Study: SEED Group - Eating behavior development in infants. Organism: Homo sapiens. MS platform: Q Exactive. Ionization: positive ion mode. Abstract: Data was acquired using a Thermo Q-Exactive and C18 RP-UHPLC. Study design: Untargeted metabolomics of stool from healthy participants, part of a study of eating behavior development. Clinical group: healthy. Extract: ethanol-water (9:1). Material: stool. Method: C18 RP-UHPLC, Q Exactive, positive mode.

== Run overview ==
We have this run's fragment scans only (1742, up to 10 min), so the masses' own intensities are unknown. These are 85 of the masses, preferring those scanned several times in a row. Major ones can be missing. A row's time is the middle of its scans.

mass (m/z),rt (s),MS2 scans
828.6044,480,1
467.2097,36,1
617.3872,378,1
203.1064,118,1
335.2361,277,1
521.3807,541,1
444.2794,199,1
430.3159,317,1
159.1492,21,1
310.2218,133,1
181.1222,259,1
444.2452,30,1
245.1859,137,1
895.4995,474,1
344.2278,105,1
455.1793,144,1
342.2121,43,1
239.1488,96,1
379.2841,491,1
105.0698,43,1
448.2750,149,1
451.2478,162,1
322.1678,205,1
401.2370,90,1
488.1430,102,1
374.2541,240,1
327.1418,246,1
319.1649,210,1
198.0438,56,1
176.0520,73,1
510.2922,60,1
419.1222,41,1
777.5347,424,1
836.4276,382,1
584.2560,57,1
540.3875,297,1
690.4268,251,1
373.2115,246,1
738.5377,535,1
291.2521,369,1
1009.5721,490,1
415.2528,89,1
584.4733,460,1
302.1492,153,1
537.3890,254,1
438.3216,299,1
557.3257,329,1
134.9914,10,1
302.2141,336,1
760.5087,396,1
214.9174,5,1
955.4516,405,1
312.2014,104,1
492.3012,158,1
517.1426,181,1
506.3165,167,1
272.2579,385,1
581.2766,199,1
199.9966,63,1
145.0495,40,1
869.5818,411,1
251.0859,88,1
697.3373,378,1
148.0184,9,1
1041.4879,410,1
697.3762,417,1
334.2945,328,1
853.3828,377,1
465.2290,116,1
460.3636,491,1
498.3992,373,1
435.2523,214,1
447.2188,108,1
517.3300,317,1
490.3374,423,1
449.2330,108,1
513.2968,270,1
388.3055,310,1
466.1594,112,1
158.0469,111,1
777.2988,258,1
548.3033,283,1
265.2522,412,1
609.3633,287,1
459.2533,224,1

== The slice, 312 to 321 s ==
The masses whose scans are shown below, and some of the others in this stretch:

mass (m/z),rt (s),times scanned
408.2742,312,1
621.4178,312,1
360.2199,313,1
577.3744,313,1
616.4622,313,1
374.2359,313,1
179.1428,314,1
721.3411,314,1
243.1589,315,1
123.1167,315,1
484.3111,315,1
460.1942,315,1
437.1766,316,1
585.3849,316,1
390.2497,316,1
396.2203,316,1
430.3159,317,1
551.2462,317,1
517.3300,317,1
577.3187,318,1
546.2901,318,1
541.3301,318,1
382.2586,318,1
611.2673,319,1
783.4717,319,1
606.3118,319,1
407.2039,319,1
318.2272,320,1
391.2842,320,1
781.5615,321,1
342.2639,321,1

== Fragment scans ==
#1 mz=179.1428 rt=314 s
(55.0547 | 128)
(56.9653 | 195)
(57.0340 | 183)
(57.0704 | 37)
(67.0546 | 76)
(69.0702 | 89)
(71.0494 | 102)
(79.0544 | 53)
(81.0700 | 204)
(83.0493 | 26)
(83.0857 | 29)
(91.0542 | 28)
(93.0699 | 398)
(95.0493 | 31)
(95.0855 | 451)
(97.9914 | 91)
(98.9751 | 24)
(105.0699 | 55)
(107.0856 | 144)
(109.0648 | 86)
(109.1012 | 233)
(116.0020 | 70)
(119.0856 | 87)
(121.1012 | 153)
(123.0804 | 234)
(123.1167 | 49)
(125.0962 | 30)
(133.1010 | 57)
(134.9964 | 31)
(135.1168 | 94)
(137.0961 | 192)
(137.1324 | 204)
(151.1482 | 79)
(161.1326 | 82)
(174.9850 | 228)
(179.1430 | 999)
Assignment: Composition C12H19O+; not identified further. Confidence 1.00.
Annotated peaks:
55.0547 = C4H7+
57.0340 = C3H5O+
57.0704 = C4H9+
67.0546 = C5H7+
69.0702 = C5H9+
71.0494 = C4H7O+
79.0544 = C6H7+
81.0700 = C6H9+
83.0493 = C5H7O+
83.0857 = C6H11+
91.0542 = C7H7+
93.0699 = C7H9+
95.0493 = C6H7O+
95.0855 = C7H11+
105.0699 = C8H9+
107.0856 = C8H11+
109.0648 = C7H9O+
109.1012 = C8H13+
119.0856 = C9H11+
121.1012 = C9H13+
123.0804 = C8H11O+
123.1167 = C9H15+
125.0962 = C8H13O+
135.1168 = C10H15+
137.0961 = C9H13O+
137.1324 = C10H17+
151.1482 = C11H19+
161.1326 = C12H17+
179.1430 = C12H19O+ (precursor)

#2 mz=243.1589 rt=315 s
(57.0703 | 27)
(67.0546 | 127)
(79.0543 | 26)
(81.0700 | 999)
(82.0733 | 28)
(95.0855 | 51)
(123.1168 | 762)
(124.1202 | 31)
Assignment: C13H23O4+; most likely C13H22O4 as [M+H]+. No structure assigned. Confidence 0.94.
Annotated peaks:
67.0546 = C5H7+
81.0700 = C6H9+
95.0855 = C7H11+
123.1168 = C9H15+

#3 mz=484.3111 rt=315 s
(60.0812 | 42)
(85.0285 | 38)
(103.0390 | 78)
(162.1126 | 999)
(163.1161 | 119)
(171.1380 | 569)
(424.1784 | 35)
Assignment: Composition C22H46NO10+; not identified further. Another ion of the same compound would help confirm this. Confidence 0.90.
Annotated peaks:
103.0390 = C4H7O3+
162.1126 = C7H16NO3+
171.1380 = C10H19O2+

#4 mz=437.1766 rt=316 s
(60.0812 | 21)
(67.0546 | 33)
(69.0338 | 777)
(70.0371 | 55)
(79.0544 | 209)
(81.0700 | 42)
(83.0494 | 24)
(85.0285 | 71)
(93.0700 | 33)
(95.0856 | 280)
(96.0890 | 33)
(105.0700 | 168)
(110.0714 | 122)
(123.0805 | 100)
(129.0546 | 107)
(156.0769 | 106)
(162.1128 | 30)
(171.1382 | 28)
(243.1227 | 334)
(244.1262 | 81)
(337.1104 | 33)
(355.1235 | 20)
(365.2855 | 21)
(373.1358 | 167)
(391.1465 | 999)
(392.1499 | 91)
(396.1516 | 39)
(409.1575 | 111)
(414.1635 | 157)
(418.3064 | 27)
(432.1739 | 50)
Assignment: Small ions: 156.0769 C6H10N3O2+, 129.0546 C6H9O3+, 123.0805 C8H11O+, 110.0714 C5H8N3+, 105.0700 C8H9+, 95.0856 C7H11+, 85.0285 C4H5O2+, 79.0544 C6H7+, 69.0338 C4H5O+.

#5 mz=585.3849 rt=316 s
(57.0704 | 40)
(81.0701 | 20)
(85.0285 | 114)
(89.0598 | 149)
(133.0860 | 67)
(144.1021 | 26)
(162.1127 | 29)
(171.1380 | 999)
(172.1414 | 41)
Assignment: [M+H]+ of C28H56O12; best candidate, uncertain: CCCCCCCC(=O)OCCOCCOCCOCCOCCOCCOCCOCCOCCOCCO. Confidence 0.53.
Annotated peaks:
57.0704 = C4H9+
85.0285 = C4H5O2+
89.0598 = C4H9O2+
171.1380 = C10H19O2+
Possible structures for C28H56O12 [M+H]+ (probability):
CCCCCCCC(=O)OCCOCCOCCOCCOCCOCCOCCOCCOCCOCCO 0.53
CCCCC(CC)C(=O)OCCOCCOCCOCCOCCOCCOCCOCCOCCOCCO 0.11
none of these 0.36

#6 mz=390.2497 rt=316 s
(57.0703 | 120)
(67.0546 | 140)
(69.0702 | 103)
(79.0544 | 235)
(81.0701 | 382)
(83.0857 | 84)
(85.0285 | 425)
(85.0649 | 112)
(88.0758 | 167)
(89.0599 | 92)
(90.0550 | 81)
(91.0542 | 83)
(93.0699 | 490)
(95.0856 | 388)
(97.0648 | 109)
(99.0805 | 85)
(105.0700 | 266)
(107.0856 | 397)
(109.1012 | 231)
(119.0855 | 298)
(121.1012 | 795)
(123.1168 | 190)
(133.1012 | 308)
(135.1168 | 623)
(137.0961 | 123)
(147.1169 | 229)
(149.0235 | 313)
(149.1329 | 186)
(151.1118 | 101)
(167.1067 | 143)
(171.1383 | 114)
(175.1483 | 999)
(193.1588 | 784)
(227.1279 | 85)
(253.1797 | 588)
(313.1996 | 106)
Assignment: C19H36NO7+; most likely C19H32O7 as [M+NH4]+. No structure assigned. Confidence 0.98.
Annotated peaks:
57.0703 = C4H9+
67.0546 = C5H7+
69.0702 = C5H9+
79.0544 = C6H7+
81.0701 = C6H9+
83.0857 = C6H11+
85.0285 = C4H5O2+
85.0649 = C5H9O+
89.0599 = C4H9O2+
91.0542 = C7H7+
93.0699 = C7H9+
95.0856 = C7H11+
97.0648 = C6H9O+
99.0805 = C6H11O+
105.0700 = C8H9+
107.0856 = C8H11+
109.1012 = C8H13+
119.0855 = C9H11+
121.1012 = C9H13+
123.1168 = C9H15+
135.1168 = C10H15+
137.0961 = C9H13O+
147.1169 = C11H15+
149.0235 = C8H5O3+
149.1329 = C11H17+
151.1118 = C10H15O+
167.1067 = C10H15O2+
171.1383 = C10H19O2+
175.1483 = C13H19+
193.1588 = C13H21O+
227.1279 = C12H19O4+
253.1797 = C15H25O3+
313.1996 = C17H29O5+

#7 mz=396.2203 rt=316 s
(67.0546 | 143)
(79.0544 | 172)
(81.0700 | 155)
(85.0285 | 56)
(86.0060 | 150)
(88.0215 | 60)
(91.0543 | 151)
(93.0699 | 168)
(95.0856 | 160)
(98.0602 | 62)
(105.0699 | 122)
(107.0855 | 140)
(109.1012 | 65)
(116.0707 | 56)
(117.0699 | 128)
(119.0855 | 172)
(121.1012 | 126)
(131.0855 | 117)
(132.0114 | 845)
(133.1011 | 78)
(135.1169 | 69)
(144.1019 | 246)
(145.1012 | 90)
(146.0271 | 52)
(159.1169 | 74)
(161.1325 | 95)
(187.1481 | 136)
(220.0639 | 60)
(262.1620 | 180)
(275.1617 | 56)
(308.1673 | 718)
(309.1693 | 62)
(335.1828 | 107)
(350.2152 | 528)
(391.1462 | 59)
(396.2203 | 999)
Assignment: C21H34NO4S+; most likely C21H33NO4S as [M+H]+. No structure assigned. Confidence 0.95.
Annotated peaks:
67.0546 = C5H7+
79.0544 = C6H7+
81.0700 = C6H9+
85.0285 = C4H5O2+
86.0060 = C3H4NS+
88.0215 = C3H6NS+
91.0543 = C7H7+
93.0699 = C7H9+
95.0856 = C7H11+
98.0602 = C5H8NO+
105.0699 = C8H9+
107.0855 = C8H11+
109.1012 = C8H13+
116.0707 = C5H10NO2+
117.0699 = C9H9+
119.0855 = C9H11+
121.1012 = C9H13+
131.0855 = C10H11+
132.0114 = C4H6NO2S+
135.1169 = C10H15+
144.1019 = C7H14NO2+
145.1012 = C11H13+
146.0271 = C5H8NO2S+
159.1169 = C12H15+
161.1325 = C12H17+
187.1481 = C14H19+
220.0639 = C8H14NO4S+
262.1620 = C16H24NS+
308.1673 = C17H26NO2S+
350.2152 = C20H32NO2S+
396.2203 = C21H34NO4S+ (precursor)

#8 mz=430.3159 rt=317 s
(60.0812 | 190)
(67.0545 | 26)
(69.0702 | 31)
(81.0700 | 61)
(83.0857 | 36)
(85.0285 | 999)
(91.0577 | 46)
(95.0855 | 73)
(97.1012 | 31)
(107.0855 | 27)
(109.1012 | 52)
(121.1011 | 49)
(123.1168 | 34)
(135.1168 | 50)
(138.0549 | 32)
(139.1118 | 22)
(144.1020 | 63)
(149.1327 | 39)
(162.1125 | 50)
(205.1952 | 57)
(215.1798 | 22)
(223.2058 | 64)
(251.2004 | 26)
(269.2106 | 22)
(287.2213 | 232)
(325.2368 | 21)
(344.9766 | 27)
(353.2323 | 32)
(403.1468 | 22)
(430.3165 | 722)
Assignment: acylcarnitine; CAR 16:1;O2; C23H43NO6; [M+H]+.
Annotated peaks:
60.0812 = C3H10N+
81.0700 = C6H9+
85.0285 = C4H5O2+
95.0855 = C7H11+
109.1012 = C8H13+
121.1011 = C9H13+
135.1168 = C10H15+
144.1020 = C7H14NO2+
162.1125 = C7H16NO3+
205.1952 = C15H25+
223.2058 = C15H27O+
287.2213 = C16H31O4+
430.3165 = C23H44NO6+ (precursor)

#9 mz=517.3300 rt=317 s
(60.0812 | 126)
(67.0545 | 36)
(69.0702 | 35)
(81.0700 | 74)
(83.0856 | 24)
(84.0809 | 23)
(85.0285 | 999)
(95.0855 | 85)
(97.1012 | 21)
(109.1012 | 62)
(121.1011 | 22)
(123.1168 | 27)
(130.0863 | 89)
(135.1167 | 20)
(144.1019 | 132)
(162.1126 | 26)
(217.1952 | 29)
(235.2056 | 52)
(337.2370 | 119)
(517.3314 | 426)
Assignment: Candidate ion formulas, none certain: C26H49N2O6S+ 0.74. Assuming C26H49N2O6S+: assigned ions: 337.2370 C20H33O4+, 235.2056 C16H27O+, 144.1019 C7H14NO2+, 130.0863 C6H12NO2+, 109.1012 C8H13+, 95.0855 C7H11+, 85.0285 C4H5O2+, 81.0700 C6H9+, 60.0812 C3H10N+.

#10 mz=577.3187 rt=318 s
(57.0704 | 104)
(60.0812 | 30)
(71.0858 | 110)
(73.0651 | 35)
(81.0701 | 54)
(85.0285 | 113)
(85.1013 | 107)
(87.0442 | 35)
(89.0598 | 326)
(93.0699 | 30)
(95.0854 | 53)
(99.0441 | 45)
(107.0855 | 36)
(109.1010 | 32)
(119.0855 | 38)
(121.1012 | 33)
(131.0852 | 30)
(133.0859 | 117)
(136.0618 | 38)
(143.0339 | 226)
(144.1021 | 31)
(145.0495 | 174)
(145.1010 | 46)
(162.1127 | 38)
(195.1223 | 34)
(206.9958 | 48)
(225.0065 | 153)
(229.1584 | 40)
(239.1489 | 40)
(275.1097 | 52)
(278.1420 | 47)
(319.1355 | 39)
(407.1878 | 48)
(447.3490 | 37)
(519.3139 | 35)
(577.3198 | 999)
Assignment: Best ion formula, uncertain: C26H50NaO12+. Confidence 0.70.
Annotated peaks:
57.0704 = C4H9+
71.0858 = C5H11+
73.0651 = C4H9O+
81.0701 = C6H9+
85.0285 = C4H5O2+
85.1013 = C6H13+
87.0442 = C4H7O2+
89.0598 = C4H9O2+
93.0699 = C7H9+
95.0854 = C7H11+
99.0441 = C5H7O2+
107.0855 = C8H11+
109.1010 = C8H13+
119.0855 = C9H11+
121.1012 = C9H13+
131.0852 = C10H11+
143.0339 = C6H7O4+
145.0495 = C6H9O4+
145.1010 = C11H13+
195.1223 = C8H19O5+
229.1584 = C16H21O+
239.1489 = C10H23O6+
275.1097 = C10H20NaO7+
319.1355 = C12H24NaO8+
407.1878 = C16H32NaO10+
519.3139 = C24H48NaO10+
577.3198 = C26H50NaO12+ (precursor)
Possible structures for C26H50O12 [M+Na]+ (probability):
CCCCCCCC(=O)OCCOCCOCCOCCOCCOCCOCCOCCOCC(=O)O 0.33
CCCCC(CC)C(=O)OCCOCCOCCOCCOCCOCCOCCOCCOCC(=O)O 0.19
none of these 0.48

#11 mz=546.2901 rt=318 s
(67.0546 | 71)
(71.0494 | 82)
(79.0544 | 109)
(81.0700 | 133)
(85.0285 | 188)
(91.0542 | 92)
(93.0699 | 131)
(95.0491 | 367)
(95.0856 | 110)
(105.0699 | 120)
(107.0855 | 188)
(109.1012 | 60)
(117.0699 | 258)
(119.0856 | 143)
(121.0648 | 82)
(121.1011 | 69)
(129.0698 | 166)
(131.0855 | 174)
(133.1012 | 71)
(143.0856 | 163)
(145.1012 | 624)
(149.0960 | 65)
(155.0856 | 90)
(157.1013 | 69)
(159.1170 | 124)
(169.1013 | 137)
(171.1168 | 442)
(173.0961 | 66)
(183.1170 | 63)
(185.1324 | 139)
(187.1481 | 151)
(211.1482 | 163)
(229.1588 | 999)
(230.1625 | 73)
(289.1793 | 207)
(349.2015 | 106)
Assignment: C26H44NO11+; most likely C26H40O11 as [M+NH4]+. No structure assigned. Confidence 0.99.
Annotated peaks:
67.0546 = C5H7+
71.0494 = C4H7O+
79.0544 = C6H7+
81.0700 = C6H9+
85.0285 = C4H5O2+
91.0542 = C7H7+
93.0699 = C7H9+
95.0491 = C6H7O+
95.0856 = C7H11+
105.0699 = C8H9+
107.0855 = C8H11+
109.1012 = C8H13+
117.0699 = C9H9+
119.0856 = C9H11+
121.0648 = C8H9O+
121.1011 = C9H13+
129.0698 = C10H9+
131.0855 = C10H11+
143.0856 = C11H11+
145.1012 = C11H13+
149.0960 = C10H13O+
155.0856 = C12H11+
157.1013 = C12H13+
159.1170 = C12H15+
169.1013 = C13H13+
171.1168 = C13H15+
173.0961 = C12H13O+
183.1170 = C14H15+
185.1324 = C14H17+
187.1481 = C14H19+
211.1482 = C16H19+
229.1588 = C16H21O+
289.1793 = C18H25O3+
349.2015 = C20H29O5+

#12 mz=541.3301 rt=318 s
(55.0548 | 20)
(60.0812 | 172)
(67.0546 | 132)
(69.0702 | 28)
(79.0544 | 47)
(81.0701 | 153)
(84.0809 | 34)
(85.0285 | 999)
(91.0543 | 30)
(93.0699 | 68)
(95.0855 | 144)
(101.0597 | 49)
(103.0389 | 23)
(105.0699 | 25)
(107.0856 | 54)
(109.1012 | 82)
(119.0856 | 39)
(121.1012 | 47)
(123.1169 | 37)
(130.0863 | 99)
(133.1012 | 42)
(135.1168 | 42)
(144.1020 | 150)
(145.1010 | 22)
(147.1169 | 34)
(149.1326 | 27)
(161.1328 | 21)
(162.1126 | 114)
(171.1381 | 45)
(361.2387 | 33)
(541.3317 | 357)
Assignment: Candidate ion formulas, none certain: C28H49N2O6S+ 0.62. Assuming C28H49N2O6S+: fragment formulas: 171.1381 C10H19O2+, 162.1126 C7H16NO3+, 144.1020 C7H14NO2+, 135.1168 C10H15+, 130.0863 C6H12NO2+, 121.1012 C9H13+, 109.1012 C8H13+, 107.0856 C8H11+, 101.0597 C5H9O2+, 95.0855 C7H11+, 93.0699 C7H9+, 85.0285 C4H5O2+, 81.0701 C6H9+, 79.0544 C6H7+, 67.0546 C5H7+, 60.0812 C3H10N+.

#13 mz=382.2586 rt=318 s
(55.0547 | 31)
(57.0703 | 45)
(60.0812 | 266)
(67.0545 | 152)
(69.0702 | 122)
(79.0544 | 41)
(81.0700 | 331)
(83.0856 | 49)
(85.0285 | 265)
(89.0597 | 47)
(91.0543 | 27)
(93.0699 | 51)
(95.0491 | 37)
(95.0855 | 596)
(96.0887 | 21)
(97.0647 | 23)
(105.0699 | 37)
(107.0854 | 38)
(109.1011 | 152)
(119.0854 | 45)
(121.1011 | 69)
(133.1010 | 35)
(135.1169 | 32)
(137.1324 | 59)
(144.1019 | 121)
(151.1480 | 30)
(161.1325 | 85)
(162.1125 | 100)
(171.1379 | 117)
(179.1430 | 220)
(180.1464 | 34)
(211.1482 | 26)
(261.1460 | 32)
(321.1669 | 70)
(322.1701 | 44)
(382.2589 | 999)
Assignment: acylcarnitine; CAR 14:3;O; C21H35NO5; [M+H]+.
Annotated peaks:
55.0547 = C4H7+
57.0703 = C4H9+
60.0812 = C3H10N+
67.0545 = C5H7+
69.0702 = C5H9+
79.0544 = C6H7+
81.0700 = C6H9+
83.0856 = C6H11+
85.0285 = C4H5O2+
91.0543 = C7H7+
93.0699 = C7H9+
95.0491 = C6H7O+
95.0855 = C7H11+
105.0699 = C8H9+
107.0854 = C8H11+
109.1011 = C8H13+
119.0854 = C9H11+
121.1011 = C9H13+
135.1169 = C10H15+
137.1324 = C10H17+
144.1019 = C7H14NO2+
151.1480 = C11H19+
161.1325 = C12H17+
162.1125 = C7H16NO3+
171.1379 = C10H19O2+
179.1430 = C12H19O+
382.2589 = C21H36NO5+ (precursor)

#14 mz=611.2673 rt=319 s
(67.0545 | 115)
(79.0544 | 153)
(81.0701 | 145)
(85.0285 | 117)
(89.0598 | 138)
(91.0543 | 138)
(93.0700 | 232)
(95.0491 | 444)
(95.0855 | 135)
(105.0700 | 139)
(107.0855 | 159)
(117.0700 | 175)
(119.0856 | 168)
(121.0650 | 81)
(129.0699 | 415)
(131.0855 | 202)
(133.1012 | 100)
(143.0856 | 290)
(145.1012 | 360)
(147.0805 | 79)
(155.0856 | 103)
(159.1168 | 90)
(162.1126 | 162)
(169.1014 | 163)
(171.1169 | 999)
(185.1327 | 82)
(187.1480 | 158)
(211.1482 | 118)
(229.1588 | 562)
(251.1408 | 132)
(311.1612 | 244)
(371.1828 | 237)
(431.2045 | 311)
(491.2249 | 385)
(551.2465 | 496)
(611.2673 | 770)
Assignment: Best ion formula, uncertain: C28H44NaO13+. Confidence 0.59.
Annotated peaks:
67.0545 = C5H7+
79.0544 = C6H7+
81.0701 = C6H9+
85.0285 = C4H5O2+
89.0598 = C4H9O2+
91.0543 = C7H7+
93.0700 = C7H9+
95.0491 = C6H7O+
95.0855 = C7H11+
105.0700 = C8H9+
107.0855 = C8H11+
117.0700 = C9H9+
119.0856 = C9H11+
121.0650 = C8H9O+
129.0699 = C10H9+
131.0855 = C10H11+
143.0856 = C11H11+
145.1012 = C11H13+
147.0805 = C10H11O+
155.0856 = C12H11+
159.1168 = C12H15+
169.1014 = C13H13+
171.1169 = C13H15+
185.1327 = C14H17+
187.1480 = C14H19+
211.1482 = C16H19+
229.1588 = C16H21O+
251.1408 = C16H20NaO+
311.1612 = C18H24NaO3+
371.1828 = C20H28NaO5+
431.2045 = C22H32NaO7+
491.2249 = C24H36NaO9+
551.2465 = C26H40NaO11+
611.2673 = C28H44NaO13+ (precursor)

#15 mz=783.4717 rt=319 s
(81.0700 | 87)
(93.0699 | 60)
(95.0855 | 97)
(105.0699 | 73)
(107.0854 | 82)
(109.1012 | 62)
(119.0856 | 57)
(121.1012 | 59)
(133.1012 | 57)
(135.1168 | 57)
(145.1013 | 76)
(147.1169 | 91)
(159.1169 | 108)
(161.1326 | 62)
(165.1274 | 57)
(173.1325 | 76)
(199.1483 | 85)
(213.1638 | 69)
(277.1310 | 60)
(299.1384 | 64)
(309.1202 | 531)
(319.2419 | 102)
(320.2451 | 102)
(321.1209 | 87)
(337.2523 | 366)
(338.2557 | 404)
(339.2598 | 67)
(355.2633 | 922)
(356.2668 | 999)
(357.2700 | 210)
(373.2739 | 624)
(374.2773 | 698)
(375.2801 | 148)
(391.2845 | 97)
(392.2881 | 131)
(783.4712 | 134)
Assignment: Best ion formula, uncertain: C36H72NaO16+. Another ion of the same compound would help confirm this.

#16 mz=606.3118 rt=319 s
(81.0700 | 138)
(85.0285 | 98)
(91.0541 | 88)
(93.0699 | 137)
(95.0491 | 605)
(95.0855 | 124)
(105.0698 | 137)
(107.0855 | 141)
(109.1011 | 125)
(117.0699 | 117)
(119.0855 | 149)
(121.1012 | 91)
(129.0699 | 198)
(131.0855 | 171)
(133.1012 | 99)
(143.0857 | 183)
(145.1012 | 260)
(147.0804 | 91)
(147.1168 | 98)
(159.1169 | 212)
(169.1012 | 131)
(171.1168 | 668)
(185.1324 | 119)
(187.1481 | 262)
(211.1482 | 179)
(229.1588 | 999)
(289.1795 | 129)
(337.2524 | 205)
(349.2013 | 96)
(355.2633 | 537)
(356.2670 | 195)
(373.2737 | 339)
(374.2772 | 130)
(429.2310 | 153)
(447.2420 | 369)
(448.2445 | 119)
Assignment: C28H48NO13+; most likely C28H44O13 as [M+NH4]+. No structure assigned. Confidence 0.93.
Annotated peaks:
81.0700 = C6H9+
85.0285 = C4H5O2+
91.0541 = C7H7+
93.0699 = C7H9+
95.0491 = C6H7O+
95.0855 = C7H11+
105.0698 = C8H9+
107.0855 = C8H11+
109.1011 = C8H13+
117.0699 = C9H9+
119.0855 = C9H11+
121.1012 = C9H13+
129.0699 = C10H9+
131.0855 = C10H11+
143.0857 = C11H11+
145.1012 = C11H13+
147.0804 = C10H11O+
147.1168 = C11H15+
159.1169 = C12H15+
169.1012 = C13H13+
171.1168 = C13H15+
185.1324 = C14H17+
187.1481 = C14H19+
211.1482 = C16H19+
229.1588 = C16H21O+
289.1795 = C18H25O3+
349.2013 = C20H29O5+
373.2737 = C24H37O3+
447.2420 = C18H39O12+

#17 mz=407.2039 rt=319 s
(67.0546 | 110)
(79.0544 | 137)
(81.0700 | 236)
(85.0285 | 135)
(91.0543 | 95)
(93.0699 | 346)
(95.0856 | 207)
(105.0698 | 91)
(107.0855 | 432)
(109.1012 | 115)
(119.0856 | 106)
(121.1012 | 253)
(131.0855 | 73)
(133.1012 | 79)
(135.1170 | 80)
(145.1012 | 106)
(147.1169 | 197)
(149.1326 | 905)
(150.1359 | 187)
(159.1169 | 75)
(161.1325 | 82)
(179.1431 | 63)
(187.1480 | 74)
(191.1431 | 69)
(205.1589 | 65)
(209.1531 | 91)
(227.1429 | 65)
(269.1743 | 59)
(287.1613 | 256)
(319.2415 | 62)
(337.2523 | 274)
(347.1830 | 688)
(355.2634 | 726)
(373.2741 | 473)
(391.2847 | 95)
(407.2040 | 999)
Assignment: C20H32NaO7+; most likely C20H32O7 as [M+Na]+. No structure assigned. Confidence 0.97.
Annotated peaks:
67.0546 = C5H7+
79.0544 = C6H7+
81.0700 = C6H9+
85.0285 = C4H5O2+
91.0543 = C7H7+
93.0699 = C7H9+
95.0856 = C7H11+
105.0698 = C8H9+
107.0855 = C8H11+
109.1012 = C8H13+
119.0856 = C9H11+
121.1012 = C9H13+
131.0855 = C10H11+
135.1170 = C10H15+
145.1012 = C11H13+
147.1169 = C11H15+
149.1326 = C11H17+
159.1169 = C12H15+
161.1325 = C12H17+
179.1431 = C12H19O+
187.1480 = C14H19+
191.1431 = C13H19O+
205.1589 = C14H21O+
209.1531 = C13H21O2+
269.1743 = C15H25O4+
287.1613 = C16H24NaO3+
347.1830 = C18H28NaO5+
407.2040 = C20H32NaO7+ (precursor)

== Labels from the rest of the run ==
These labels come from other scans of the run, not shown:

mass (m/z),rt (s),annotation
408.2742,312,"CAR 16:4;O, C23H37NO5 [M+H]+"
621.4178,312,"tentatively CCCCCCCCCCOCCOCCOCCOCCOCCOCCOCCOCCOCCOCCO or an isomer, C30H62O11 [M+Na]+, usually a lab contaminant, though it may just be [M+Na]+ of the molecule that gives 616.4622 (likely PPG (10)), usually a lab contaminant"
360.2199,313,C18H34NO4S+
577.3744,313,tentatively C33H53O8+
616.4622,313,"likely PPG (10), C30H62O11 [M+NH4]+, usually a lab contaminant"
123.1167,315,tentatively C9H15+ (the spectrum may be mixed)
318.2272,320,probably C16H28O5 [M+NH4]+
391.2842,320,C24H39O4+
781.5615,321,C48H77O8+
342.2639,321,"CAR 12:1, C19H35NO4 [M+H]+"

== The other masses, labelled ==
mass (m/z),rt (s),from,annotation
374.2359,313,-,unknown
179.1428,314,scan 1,C12H19O+
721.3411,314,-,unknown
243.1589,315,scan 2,probably C13H22O4 [M+H]+
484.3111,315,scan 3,probably C22H46NO10+
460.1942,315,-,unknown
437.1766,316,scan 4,unknown
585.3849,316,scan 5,"tentatively CCCCCCCC(=O)OCCOCCOCCOCCOCCOCCOCCOCCOCCOCCO, C28H56O12 [M+H]+, usually a lab contaminant"
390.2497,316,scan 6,probably C19H32O7 [M+NH4]+
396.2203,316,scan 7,probably C21H33NO4S [M+H]+
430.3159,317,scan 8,"CAR 16:1;O2, C23H43NO6 [M+H]+"
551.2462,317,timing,probably [M+Na]+ of the molecule that gives 546.2901 (C26H40O11)
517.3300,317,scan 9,unknown
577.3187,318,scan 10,tentatively C26H50NaO12+
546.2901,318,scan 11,probably C26H40O11 [M+NH4]+
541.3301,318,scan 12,unknown
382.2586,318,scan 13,"CAR 14:3;O, C21H35NO5 [M+H]+"
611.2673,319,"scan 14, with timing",probably [M+Na]+ of the molecule that gives 606.3118 (C28H44O13)
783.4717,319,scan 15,tentatively C36H72NaO16+
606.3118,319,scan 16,probably C28H44O13 [M+NH4]+
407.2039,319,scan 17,probably C20H32O7 [M+Na]+

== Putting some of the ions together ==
- At 318 s, 2 masses probably come from one molecule, C26H40O11: 546.2901 [M+NH4]+ and 551.2462 [M+Na]+.
- At 319 s, 2 masses probably come from one molecule, C28H44O13: 606.3118 [M+NH4]+ and 611.2673 [M+Na]+.